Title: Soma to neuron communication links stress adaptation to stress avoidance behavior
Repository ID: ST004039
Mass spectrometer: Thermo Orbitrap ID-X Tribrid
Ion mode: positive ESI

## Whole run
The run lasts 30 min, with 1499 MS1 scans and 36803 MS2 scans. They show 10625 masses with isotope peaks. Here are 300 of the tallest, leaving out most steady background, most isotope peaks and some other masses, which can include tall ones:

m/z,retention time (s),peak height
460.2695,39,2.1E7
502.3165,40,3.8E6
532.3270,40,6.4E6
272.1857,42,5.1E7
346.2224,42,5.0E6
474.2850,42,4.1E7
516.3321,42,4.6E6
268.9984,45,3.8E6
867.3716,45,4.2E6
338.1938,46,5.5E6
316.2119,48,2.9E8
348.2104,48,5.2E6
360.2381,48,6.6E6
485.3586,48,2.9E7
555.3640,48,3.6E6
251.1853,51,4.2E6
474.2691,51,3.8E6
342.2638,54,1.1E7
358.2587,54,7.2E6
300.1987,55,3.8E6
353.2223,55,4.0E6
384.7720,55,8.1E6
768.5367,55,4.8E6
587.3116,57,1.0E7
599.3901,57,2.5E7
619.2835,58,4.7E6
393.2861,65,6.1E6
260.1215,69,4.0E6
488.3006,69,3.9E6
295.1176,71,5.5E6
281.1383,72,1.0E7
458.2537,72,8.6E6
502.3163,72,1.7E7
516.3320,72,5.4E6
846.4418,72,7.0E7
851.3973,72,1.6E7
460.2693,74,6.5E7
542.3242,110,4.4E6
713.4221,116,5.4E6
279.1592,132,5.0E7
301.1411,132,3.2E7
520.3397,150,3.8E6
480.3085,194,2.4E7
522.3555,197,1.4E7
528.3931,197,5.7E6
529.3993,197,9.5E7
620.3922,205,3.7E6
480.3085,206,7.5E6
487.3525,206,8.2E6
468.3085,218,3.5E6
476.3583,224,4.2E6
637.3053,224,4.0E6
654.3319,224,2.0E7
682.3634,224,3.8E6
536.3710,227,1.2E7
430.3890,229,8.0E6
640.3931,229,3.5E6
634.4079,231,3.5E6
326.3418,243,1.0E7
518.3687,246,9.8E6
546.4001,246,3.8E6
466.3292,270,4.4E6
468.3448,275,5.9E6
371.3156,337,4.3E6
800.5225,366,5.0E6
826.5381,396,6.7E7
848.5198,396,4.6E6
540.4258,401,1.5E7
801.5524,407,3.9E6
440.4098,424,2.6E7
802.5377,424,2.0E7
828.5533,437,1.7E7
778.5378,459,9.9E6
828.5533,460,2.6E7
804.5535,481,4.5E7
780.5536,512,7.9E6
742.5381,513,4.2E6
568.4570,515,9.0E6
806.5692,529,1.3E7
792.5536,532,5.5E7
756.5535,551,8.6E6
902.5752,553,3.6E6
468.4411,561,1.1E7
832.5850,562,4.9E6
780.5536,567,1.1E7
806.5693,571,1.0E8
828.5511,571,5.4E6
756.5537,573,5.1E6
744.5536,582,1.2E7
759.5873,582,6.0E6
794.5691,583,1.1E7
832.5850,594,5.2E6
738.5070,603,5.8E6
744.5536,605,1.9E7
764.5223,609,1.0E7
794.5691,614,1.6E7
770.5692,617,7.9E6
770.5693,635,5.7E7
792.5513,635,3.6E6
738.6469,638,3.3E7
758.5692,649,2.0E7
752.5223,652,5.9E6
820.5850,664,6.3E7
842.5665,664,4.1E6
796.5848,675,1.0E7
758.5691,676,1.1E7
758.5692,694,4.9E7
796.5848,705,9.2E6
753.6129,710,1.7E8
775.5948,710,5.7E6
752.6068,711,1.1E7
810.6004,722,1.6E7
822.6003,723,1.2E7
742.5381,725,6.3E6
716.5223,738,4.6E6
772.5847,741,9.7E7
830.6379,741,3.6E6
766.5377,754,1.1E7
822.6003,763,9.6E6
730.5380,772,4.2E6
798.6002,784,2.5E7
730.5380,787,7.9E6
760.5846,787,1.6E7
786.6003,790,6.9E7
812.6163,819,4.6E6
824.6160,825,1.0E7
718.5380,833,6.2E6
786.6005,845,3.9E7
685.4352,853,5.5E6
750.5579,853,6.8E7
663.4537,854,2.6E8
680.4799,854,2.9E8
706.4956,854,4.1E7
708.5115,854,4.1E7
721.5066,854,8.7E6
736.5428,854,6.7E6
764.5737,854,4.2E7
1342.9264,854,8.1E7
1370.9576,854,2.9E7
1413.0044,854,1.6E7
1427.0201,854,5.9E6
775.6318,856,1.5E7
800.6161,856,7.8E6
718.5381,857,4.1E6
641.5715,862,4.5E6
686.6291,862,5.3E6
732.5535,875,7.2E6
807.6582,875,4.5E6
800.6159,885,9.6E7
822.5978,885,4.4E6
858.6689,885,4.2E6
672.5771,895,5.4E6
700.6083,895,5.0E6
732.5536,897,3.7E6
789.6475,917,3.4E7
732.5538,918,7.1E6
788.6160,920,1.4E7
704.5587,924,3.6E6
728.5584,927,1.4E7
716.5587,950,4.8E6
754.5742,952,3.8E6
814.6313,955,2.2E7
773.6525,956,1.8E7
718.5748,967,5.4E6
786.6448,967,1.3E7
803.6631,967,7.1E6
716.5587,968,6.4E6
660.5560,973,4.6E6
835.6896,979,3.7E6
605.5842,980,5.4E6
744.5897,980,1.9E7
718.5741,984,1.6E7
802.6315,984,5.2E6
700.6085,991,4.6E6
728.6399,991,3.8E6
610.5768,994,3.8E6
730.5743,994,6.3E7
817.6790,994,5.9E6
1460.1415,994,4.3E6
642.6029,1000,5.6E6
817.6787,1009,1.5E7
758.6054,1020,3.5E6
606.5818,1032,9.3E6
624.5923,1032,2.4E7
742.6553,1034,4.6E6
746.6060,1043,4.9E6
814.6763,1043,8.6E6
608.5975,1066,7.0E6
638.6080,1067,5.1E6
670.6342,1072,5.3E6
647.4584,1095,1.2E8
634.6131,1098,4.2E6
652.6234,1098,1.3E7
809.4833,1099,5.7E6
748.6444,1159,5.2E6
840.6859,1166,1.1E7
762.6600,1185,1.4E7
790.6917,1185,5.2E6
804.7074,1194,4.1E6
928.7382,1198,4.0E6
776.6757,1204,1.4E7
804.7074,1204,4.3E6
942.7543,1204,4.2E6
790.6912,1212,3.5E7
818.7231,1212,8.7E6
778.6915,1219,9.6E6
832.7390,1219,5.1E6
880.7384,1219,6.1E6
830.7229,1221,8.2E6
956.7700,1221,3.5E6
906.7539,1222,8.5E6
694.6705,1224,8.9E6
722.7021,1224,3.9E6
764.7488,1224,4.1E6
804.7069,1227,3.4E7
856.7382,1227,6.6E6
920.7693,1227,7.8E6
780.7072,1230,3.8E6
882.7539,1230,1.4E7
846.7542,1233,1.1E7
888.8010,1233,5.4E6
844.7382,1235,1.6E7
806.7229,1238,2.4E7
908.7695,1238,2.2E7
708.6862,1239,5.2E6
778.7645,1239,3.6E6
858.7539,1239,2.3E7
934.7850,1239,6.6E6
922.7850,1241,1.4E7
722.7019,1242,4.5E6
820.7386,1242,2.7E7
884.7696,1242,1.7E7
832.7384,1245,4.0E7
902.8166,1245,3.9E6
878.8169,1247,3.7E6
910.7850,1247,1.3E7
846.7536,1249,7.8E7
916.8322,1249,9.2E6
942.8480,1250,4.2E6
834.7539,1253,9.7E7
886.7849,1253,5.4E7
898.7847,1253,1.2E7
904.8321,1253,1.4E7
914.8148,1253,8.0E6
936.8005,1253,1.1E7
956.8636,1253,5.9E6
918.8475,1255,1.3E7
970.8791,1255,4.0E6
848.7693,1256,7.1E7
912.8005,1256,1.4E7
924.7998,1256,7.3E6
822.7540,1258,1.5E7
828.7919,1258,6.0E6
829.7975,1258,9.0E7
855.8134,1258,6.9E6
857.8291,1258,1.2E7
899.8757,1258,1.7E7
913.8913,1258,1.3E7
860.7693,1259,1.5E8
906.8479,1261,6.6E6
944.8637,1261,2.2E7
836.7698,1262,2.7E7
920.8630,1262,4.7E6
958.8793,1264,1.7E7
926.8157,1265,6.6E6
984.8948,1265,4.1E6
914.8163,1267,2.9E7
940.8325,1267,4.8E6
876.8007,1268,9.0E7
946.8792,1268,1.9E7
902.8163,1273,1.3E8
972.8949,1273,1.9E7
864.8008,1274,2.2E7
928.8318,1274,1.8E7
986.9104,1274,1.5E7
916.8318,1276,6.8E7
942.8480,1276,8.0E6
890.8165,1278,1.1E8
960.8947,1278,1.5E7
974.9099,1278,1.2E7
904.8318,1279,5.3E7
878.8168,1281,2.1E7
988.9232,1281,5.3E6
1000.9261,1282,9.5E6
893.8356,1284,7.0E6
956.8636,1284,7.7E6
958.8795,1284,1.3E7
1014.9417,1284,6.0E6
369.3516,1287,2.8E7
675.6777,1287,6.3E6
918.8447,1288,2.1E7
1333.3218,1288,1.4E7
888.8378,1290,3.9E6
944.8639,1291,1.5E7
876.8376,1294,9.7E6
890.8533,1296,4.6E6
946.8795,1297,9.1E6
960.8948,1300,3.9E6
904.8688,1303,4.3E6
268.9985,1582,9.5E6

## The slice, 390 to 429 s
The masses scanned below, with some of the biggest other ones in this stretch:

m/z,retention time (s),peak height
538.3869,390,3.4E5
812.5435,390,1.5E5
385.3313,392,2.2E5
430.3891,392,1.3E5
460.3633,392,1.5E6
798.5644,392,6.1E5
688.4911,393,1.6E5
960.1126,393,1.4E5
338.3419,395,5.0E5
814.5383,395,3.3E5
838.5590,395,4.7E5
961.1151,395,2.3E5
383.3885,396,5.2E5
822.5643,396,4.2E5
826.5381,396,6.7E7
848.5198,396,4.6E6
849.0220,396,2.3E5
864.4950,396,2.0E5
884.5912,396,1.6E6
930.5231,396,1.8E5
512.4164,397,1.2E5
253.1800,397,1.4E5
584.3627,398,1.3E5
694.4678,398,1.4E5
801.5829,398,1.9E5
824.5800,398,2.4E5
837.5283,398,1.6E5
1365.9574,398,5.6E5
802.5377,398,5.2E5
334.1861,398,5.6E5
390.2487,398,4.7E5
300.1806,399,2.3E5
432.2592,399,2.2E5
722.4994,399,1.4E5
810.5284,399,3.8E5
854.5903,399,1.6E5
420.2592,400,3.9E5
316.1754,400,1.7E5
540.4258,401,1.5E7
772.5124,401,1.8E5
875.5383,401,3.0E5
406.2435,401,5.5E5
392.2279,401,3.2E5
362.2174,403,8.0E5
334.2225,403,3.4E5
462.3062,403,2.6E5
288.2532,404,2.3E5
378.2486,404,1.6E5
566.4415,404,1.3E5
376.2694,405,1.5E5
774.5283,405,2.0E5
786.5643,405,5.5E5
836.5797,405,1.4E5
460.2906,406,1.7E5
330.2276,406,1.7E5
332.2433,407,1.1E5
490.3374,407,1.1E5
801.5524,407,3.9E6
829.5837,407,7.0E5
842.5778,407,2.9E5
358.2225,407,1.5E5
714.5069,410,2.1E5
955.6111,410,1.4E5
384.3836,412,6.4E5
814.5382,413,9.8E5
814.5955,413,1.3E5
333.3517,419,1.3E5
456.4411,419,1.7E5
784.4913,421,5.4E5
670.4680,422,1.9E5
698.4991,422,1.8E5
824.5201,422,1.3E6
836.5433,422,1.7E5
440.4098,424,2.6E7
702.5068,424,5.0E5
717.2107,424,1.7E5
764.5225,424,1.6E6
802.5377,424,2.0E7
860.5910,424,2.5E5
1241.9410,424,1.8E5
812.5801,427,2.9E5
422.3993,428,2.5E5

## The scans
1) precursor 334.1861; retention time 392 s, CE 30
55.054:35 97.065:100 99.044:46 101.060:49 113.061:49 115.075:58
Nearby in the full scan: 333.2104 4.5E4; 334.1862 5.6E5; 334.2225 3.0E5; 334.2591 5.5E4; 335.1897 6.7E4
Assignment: Ion C15H28NO7+, likely [M+NH4]+ of C15H24O7; structure open. (p = 0.78).
Fragment ions: 55.054 C4H7+; 97.065 C6H9O+; 99.044 C5H7O2+; 101.060 C5H9O2+; 115.075 C6H11O2+

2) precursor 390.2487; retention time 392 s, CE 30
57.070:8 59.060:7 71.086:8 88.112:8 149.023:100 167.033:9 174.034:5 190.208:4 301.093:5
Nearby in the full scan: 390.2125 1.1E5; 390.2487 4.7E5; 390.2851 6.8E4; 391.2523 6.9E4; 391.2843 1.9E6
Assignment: Small ions: 88.112 C5H14N+, 71.086 C5H11+, 59.060 C2H7N2+, 57.070 C4H9+. Formula: undetermined. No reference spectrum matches.

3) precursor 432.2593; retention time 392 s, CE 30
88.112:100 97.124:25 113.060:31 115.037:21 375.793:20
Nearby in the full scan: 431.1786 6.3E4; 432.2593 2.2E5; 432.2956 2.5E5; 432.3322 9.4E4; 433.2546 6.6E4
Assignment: Small ions: 113.060 C6H9O2+, 88.112 C5H14N+. Formula: undetermined. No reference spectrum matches. The spectrum may be mixed.

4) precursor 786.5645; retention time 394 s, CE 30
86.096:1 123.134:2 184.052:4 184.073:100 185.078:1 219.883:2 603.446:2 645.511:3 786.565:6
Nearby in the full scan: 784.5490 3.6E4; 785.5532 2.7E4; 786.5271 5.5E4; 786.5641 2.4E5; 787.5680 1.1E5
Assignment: Tentative composition C43H81NO9P+.
Fragment ions: 184.073 C5H15NO4P+; 786.565 C43H81NO9P+ (precursor)

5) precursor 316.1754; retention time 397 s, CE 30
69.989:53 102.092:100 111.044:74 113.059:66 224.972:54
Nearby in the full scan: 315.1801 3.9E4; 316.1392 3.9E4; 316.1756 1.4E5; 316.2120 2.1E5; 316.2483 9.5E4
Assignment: Ion formula C15H26NO6+; adduct and structure open. (p = 0.91).
Fragment ions: 102.092 C5H12NO+; 111.044 C6H7O2+; 113.059 C6H9O2+

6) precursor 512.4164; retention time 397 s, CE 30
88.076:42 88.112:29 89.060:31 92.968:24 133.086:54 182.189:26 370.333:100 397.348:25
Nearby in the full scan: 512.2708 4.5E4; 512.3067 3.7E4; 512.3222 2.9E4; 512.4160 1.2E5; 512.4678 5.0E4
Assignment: Ion formula C26H58NO8+; adduct and structure open. This scan alone may not settle the call. The spectrum may be mixed.

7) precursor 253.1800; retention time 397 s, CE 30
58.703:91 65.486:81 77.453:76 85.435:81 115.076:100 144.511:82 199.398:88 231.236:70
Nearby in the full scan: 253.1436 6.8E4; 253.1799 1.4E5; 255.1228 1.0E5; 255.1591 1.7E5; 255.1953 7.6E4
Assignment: Ion formula C15H25O3+; adduct and structure open. This scan alone may not settle the call. Much of the strong signal is not assigned to this ion.

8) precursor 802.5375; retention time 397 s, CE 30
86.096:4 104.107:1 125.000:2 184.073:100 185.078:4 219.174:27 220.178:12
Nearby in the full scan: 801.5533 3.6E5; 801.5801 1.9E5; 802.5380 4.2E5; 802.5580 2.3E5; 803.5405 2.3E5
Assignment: [M+H]+ of PC 38:8, C46H76NO8P (rule-based lipid annotation).
Fragment ions: 86.096 C5H12N+; 184.073 C5H15NO4P+; 219.174 C15H23O+

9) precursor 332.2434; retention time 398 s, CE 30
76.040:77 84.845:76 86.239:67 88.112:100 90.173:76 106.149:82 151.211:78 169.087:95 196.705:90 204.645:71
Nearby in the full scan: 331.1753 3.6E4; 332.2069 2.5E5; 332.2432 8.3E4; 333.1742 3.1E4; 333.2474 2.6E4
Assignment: Tentative composition C17H34NO5+. This scan alone may not settle the call. Much of the strong signal is not assigned to this ion. The spectrum may be mixed.

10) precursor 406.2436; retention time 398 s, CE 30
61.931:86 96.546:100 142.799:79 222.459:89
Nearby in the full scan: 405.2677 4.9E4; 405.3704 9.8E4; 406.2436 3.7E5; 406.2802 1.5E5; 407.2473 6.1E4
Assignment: Tentative composition C19H36NO8+. This scan alone may not settle the call. Much of the strong signal is not assigned to this ion.

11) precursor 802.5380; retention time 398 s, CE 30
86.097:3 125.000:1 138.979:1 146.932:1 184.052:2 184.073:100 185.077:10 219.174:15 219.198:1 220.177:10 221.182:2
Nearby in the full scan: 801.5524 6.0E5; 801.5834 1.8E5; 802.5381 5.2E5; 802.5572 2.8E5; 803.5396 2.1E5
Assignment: [M+H]+ of PC 38:8, C46H76NO8P (rule-based lipid annotation). Sum composition; the individual chains are not resolved.
Fragment ions: 184.073 C5H15NO4P+; 219.174 C15H23O+

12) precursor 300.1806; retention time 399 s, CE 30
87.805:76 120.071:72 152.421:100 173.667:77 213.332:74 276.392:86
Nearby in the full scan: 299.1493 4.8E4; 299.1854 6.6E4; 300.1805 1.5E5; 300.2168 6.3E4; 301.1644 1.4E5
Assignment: Tentative composition C15H26NO5+. Another ion of the same compound would help confirm this. Much of the strong signal is not assigned to this ion.

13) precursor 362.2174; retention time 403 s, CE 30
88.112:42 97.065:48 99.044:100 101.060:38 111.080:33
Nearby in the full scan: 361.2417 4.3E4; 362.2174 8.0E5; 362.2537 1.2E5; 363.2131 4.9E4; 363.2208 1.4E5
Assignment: Ion formula C17H32NO7+; adduct and structure open. (p = 0.93).
Fragment ions: 97.065 C6H9O+; 99.044 C5H7O2+; 101.060 C5H9O2+; 111.080 C7H11O+

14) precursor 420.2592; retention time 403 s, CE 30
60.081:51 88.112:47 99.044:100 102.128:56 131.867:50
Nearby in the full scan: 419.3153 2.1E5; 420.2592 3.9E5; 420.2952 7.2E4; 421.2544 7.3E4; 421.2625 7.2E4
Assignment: Ion formula C20H38NO8+; adduct and structure open. (p = 0.90).
Fragment ions: 60.081 C3H10N+; 88.112 C5H14N+; 99.044 C5H7O2+; 102.128 C6H16N+

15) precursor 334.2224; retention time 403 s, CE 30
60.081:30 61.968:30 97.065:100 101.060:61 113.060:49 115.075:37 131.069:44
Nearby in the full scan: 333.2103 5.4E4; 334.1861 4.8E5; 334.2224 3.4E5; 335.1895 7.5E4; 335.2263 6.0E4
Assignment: Ion formula C16H32NO6+; adduct and structure open. (p = 0.95).
Fragment ions: 97.065 C6H9O+; 101.060 C5H9O2+; 113.060 C6H9O2+; 115.075 C6H11O2+; 131.069 C6H11O3+

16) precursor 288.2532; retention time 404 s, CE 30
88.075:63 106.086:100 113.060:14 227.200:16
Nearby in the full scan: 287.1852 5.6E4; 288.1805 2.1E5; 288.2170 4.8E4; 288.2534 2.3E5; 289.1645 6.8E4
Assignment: Lauryl diethanolamide, CCCCCCCCCCCC(=O)N(CCO)CCO or a close isomer (C16H33NO3, [M+H]+). (p = 0.99). Class: Fatty Acyls.
Possible structures for C16H33NO3 [M+H]+ (probability): 16% Lauryl diethanolamide, CCCCCCCCCCCC(=O)N(CCO)CCO; 84% none of these
Fragment ions: 88.075 C4H10NO+; 106.086 C4H12NO2+; 113.060 C6H9O2+; 227.200 C14H27O2+

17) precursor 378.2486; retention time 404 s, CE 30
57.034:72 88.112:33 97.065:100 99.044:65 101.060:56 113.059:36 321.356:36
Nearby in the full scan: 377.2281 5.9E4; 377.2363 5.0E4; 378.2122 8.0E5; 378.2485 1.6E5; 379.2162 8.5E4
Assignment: Ion formula C18H36NO7+; adduct and structure open. (p = 0.92).
Fragment ions: 57.034 C3H5O+; 88.112 C5H14N+; 97.065 C6H9O+; 99.044 C5H7O2+; 101.060 C5H9O2+; 113.059 C6H9O2+

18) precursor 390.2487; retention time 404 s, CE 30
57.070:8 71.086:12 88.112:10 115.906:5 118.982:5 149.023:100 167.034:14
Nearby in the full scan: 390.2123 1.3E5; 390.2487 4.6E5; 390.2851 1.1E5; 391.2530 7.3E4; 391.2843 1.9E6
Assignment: Small ions: 88.112 C5H14N+, 71.086 C5H11+, 57.070 C4H9+. Formula: undetermined. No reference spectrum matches.

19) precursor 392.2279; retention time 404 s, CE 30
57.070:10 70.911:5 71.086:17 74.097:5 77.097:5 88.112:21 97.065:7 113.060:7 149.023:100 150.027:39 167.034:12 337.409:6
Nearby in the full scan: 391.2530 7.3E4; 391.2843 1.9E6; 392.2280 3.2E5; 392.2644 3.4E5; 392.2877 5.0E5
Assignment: Tentative composition C18H34NO8+. The call may need more than this one scan. (p = 0.73) The spectrum may be mixed.
Fragment ions: 57.070 C4H9+; 71.086 C5H11+; 97.065 C6H9O+; 113.060 C6H9O2+; 149.023 C8H5O3+; 167.034 C8H7O4+

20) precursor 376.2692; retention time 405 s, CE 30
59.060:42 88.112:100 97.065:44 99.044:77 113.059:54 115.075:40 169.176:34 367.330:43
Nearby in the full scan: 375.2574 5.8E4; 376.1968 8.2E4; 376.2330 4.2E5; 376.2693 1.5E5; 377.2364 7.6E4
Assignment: Tentative composition C19H38NO6+. This scan alone may not settle the call. (p = 0.87) The spectrum may be mixed.
Fragment ions: 88.112 C5H14N+; 97.065 C6H9O+; 99.044 C5H7O2+; 113.059 C6H9O2+; 115.075 C6H11O2+

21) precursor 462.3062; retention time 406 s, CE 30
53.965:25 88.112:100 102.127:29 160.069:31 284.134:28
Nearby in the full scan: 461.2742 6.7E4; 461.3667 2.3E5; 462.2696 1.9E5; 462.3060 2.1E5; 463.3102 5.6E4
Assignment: Small ions: 102.127 C6H16N+, 88.112 C5H14N+. Formula: undetermined. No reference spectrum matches. The spectrum may be mixed.

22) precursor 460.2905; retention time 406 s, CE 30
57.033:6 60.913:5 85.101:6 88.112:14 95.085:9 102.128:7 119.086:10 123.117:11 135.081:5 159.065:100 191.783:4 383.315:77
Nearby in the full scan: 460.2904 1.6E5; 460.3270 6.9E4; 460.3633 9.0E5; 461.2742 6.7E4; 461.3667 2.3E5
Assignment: Small ions: 159.065 C7H11O4+, 123.117 C9H15+, 119.086 C9H11+, 102.128 C6H16N+, 95.085 C7H11+, 88.112 C5H14N+, 57.033 C3H5O+. Formula: undetermined. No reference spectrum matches. The spectrum may be mixed.

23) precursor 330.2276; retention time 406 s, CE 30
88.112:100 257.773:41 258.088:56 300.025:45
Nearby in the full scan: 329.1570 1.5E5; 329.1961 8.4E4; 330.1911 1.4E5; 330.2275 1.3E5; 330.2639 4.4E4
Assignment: Tentative composition C17H32NO5+. Much of the strong signal is not assigned to this ion. The spectrum may be mixed.

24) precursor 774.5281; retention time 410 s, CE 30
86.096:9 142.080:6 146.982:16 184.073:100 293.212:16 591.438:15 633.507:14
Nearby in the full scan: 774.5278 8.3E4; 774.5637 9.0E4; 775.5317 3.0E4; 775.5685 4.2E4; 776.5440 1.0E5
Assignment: Small ions: 86.096 C5H12N+. Formula: undetermined. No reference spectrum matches. The spectrum may be mixed.

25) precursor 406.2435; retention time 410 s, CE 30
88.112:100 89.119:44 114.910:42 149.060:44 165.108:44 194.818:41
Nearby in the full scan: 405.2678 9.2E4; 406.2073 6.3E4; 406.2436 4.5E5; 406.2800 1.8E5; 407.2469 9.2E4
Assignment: Tentative composition C19H36NO8+. This scan alone may not settle the call. Much of the strong signal is not assigned to this ion.

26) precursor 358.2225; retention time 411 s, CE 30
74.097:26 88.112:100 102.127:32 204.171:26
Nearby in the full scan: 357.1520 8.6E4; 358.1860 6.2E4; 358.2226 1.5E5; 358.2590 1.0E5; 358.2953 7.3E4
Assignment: Tentative composition C18H32NO6+. This scan alone may not settle the call. (p = 0.84) The spectrum may be mixed.
Fragment ions: 74.097 C4H12N+; 88.112 C5H14N+; 102.127 C6H16N+

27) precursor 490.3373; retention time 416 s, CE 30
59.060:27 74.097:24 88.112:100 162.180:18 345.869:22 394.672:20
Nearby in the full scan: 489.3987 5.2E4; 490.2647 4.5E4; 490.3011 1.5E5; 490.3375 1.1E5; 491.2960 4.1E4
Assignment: Small ions: 88.112 C5H14N+, 74.097 C4H12N+, 59.060 C2H7N2+. Formula: undetermined. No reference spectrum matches. The spectrum may be mixed.

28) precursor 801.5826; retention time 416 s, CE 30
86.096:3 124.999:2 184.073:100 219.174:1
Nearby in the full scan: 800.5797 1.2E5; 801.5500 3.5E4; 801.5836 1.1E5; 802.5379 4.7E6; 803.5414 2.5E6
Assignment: A weak lead: PC 36:3;O, C44H82NO9P, [M+H]+. The selected precursor is its M+1 isotope peak. (p = 0.67)

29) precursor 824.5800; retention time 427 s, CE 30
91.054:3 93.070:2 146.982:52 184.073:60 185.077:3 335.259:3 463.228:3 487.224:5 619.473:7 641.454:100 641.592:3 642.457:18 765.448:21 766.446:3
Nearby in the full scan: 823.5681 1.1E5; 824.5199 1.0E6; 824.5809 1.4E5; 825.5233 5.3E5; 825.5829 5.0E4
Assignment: Probably PC 38:5;O, C46H82NO9P, as [M+H]+. This scan alone may not settle the call. (p = 0.77) The spectrum may be mixed.
Fragment ions: 184.073 C5H15NO4P+; 641.454 C36H66O7P+

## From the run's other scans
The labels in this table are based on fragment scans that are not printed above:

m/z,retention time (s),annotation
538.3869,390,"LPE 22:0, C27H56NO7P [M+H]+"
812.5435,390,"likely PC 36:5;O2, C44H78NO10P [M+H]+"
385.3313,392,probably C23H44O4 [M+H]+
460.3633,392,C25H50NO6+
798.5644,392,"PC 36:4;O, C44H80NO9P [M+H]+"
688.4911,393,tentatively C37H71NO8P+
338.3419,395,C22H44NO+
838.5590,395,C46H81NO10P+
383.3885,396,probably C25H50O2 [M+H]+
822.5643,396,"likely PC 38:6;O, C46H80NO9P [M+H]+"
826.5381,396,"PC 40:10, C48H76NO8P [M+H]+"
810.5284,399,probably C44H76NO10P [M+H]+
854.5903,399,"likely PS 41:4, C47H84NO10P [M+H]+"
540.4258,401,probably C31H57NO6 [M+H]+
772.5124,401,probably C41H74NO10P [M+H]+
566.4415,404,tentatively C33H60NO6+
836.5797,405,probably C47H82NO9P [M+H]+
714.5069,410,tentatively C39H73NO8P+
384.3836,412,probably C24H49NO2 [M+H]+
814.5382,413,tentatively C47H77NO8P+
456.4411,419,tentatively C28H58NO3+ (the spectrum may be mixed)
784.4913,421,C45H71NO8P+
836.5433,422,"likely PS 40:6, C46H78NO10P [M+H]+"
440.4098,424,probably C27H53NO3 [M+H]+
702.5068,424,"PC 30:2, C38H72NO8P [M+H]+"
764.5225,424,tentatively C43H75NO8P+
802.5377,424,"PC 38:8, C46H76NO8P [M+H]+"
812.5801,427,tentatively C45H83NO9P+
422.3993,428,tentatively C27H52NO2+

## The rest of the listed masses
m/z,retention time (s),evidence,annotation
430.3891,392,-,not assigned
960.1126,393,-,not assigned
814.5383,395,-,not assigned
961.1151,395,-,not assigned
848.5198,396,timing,probably [M+Na]+ of the molecule that gives 826.5381 (PC 40:10)
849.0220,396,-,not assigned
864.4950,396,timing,probably [M+K]+ of the molecule that gives 826.5381 (PC 40:10)
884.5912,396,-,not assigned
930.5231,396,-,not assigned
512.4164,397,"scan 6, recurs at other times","probably C26H58NO8+ (the spectrum may be mixed) (perhaps background, or a peak's tail)"
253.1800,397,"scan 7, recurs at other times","probably C15H25O3+ (the spectrum may be mixed) (perhaps background, or a peak's tail)"
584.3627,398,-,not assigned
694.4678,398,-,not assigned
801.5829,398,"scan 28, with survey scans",probably an isotope peak of 800.5804
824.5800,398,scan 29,"likely PC 38:5;O, C46H82NO9P [M+H]+ (the spectrum may be mixed)"
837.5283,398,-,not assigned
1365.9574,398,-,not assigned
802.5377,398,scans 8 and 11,"PC 38:8, C46H76NO8P [M+H]+"
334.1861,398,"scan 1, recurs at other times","probably C15H24O7 [M+NH4]+ (perhaps background, or a peak's tail)"
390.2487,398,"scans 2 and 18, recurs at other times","not assigned (perhaps background, or a peak's tail)"
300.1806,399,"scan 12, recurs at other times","tentatively C15H26NO5+ (the spectrum may be mixed) (perhaps background, or a peak's tail)"
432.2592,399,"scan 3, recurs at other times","not assigned (perhaps background, or a peak's tail)"
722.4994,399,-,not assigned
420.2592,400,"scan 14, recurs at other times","C20H38NO8+ (perhaps background, or a peak's tail)"
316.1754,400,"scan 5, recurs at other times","C15H26NO6+ (perhaps background, or a peak's tail)"
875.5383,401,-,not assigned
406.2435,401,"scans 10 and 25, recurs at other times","tentatively C19H36NO8+ (the spectrum may be mixed) (perhaps background, or a peak's tail)"
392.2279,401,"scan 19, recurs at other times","tentatively C18H34NO8+ (the spectrum may be mixed) (perhaps background, or a peak's tail)"
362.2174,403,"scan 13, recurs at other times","C17H32NO7+ (perhaps background, or a peak's tail)"
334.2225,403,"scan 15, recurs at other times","C16H32NO6+ (perhaps background, or a peak's tail)"
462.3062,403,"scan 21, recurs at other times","not assigned (perhaps background, or a peak's tail)"
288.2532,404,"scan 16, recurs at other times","Lauryl diethanolamide or an isomer, C16H33NO3 [M+H]+, usually a lab contaminant (perhaps background, or a peak's tail)"
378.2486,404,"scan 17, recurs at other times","C18H36NO7+ (perhaps background, or a peak's tail)"
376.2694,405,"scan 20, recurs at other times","tentatively C19H38NO6+ (the spectrum may be mixed) (perhaps background, or a peak's tail)"
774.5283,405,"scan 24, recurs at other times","not assigned (perhaps background, or a peak's tail)"
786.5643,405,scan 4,tentatively C43H81NO9P+
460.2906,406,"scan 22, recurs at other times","not assigned (perhaps background, or a peak's tail)"
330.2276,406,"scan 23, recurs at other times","tentatively C17H32NO5+ (the spectrum may be mixed) (perhaps background, or a peak's tail)"
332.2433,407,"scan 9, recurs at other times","tentatively C17H34NO5+ (the spectrum may be mixed) (perhaps background, or a peak's tail)"
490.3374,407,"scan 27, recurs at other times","not assigned (perhaps background, or a peak's tail)"
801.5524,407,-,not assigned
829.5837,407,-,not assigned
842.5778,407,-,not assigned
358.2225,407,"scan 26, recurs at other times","tentatively C18H32NO6+ (the spectrum may be mixed) (perhaps background, or a peak's tail)"
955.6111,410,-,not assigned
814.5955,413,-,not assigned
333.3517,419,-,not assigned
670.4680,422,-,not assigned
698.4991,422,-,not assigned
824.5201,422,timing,probably [M+Na]+ of the molecule that gives 802.5377 (PC 38:8)
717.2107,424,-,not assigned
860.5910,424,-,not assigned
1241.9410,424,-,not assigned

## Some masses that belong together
- At 396 s, 3 masses probably come from one molecule, PC 40:10 (C48H76NO8P): 826.5381 [M+H]+, 848.5198 [M+Na]+ and 864.4950 [M+K]+.
- At 424 s, 2 masses probably come from one molecule, PC 38:8 (C46H76NO8P): 802.5377 [M+H]+ and 824.5201 [M+Na]+.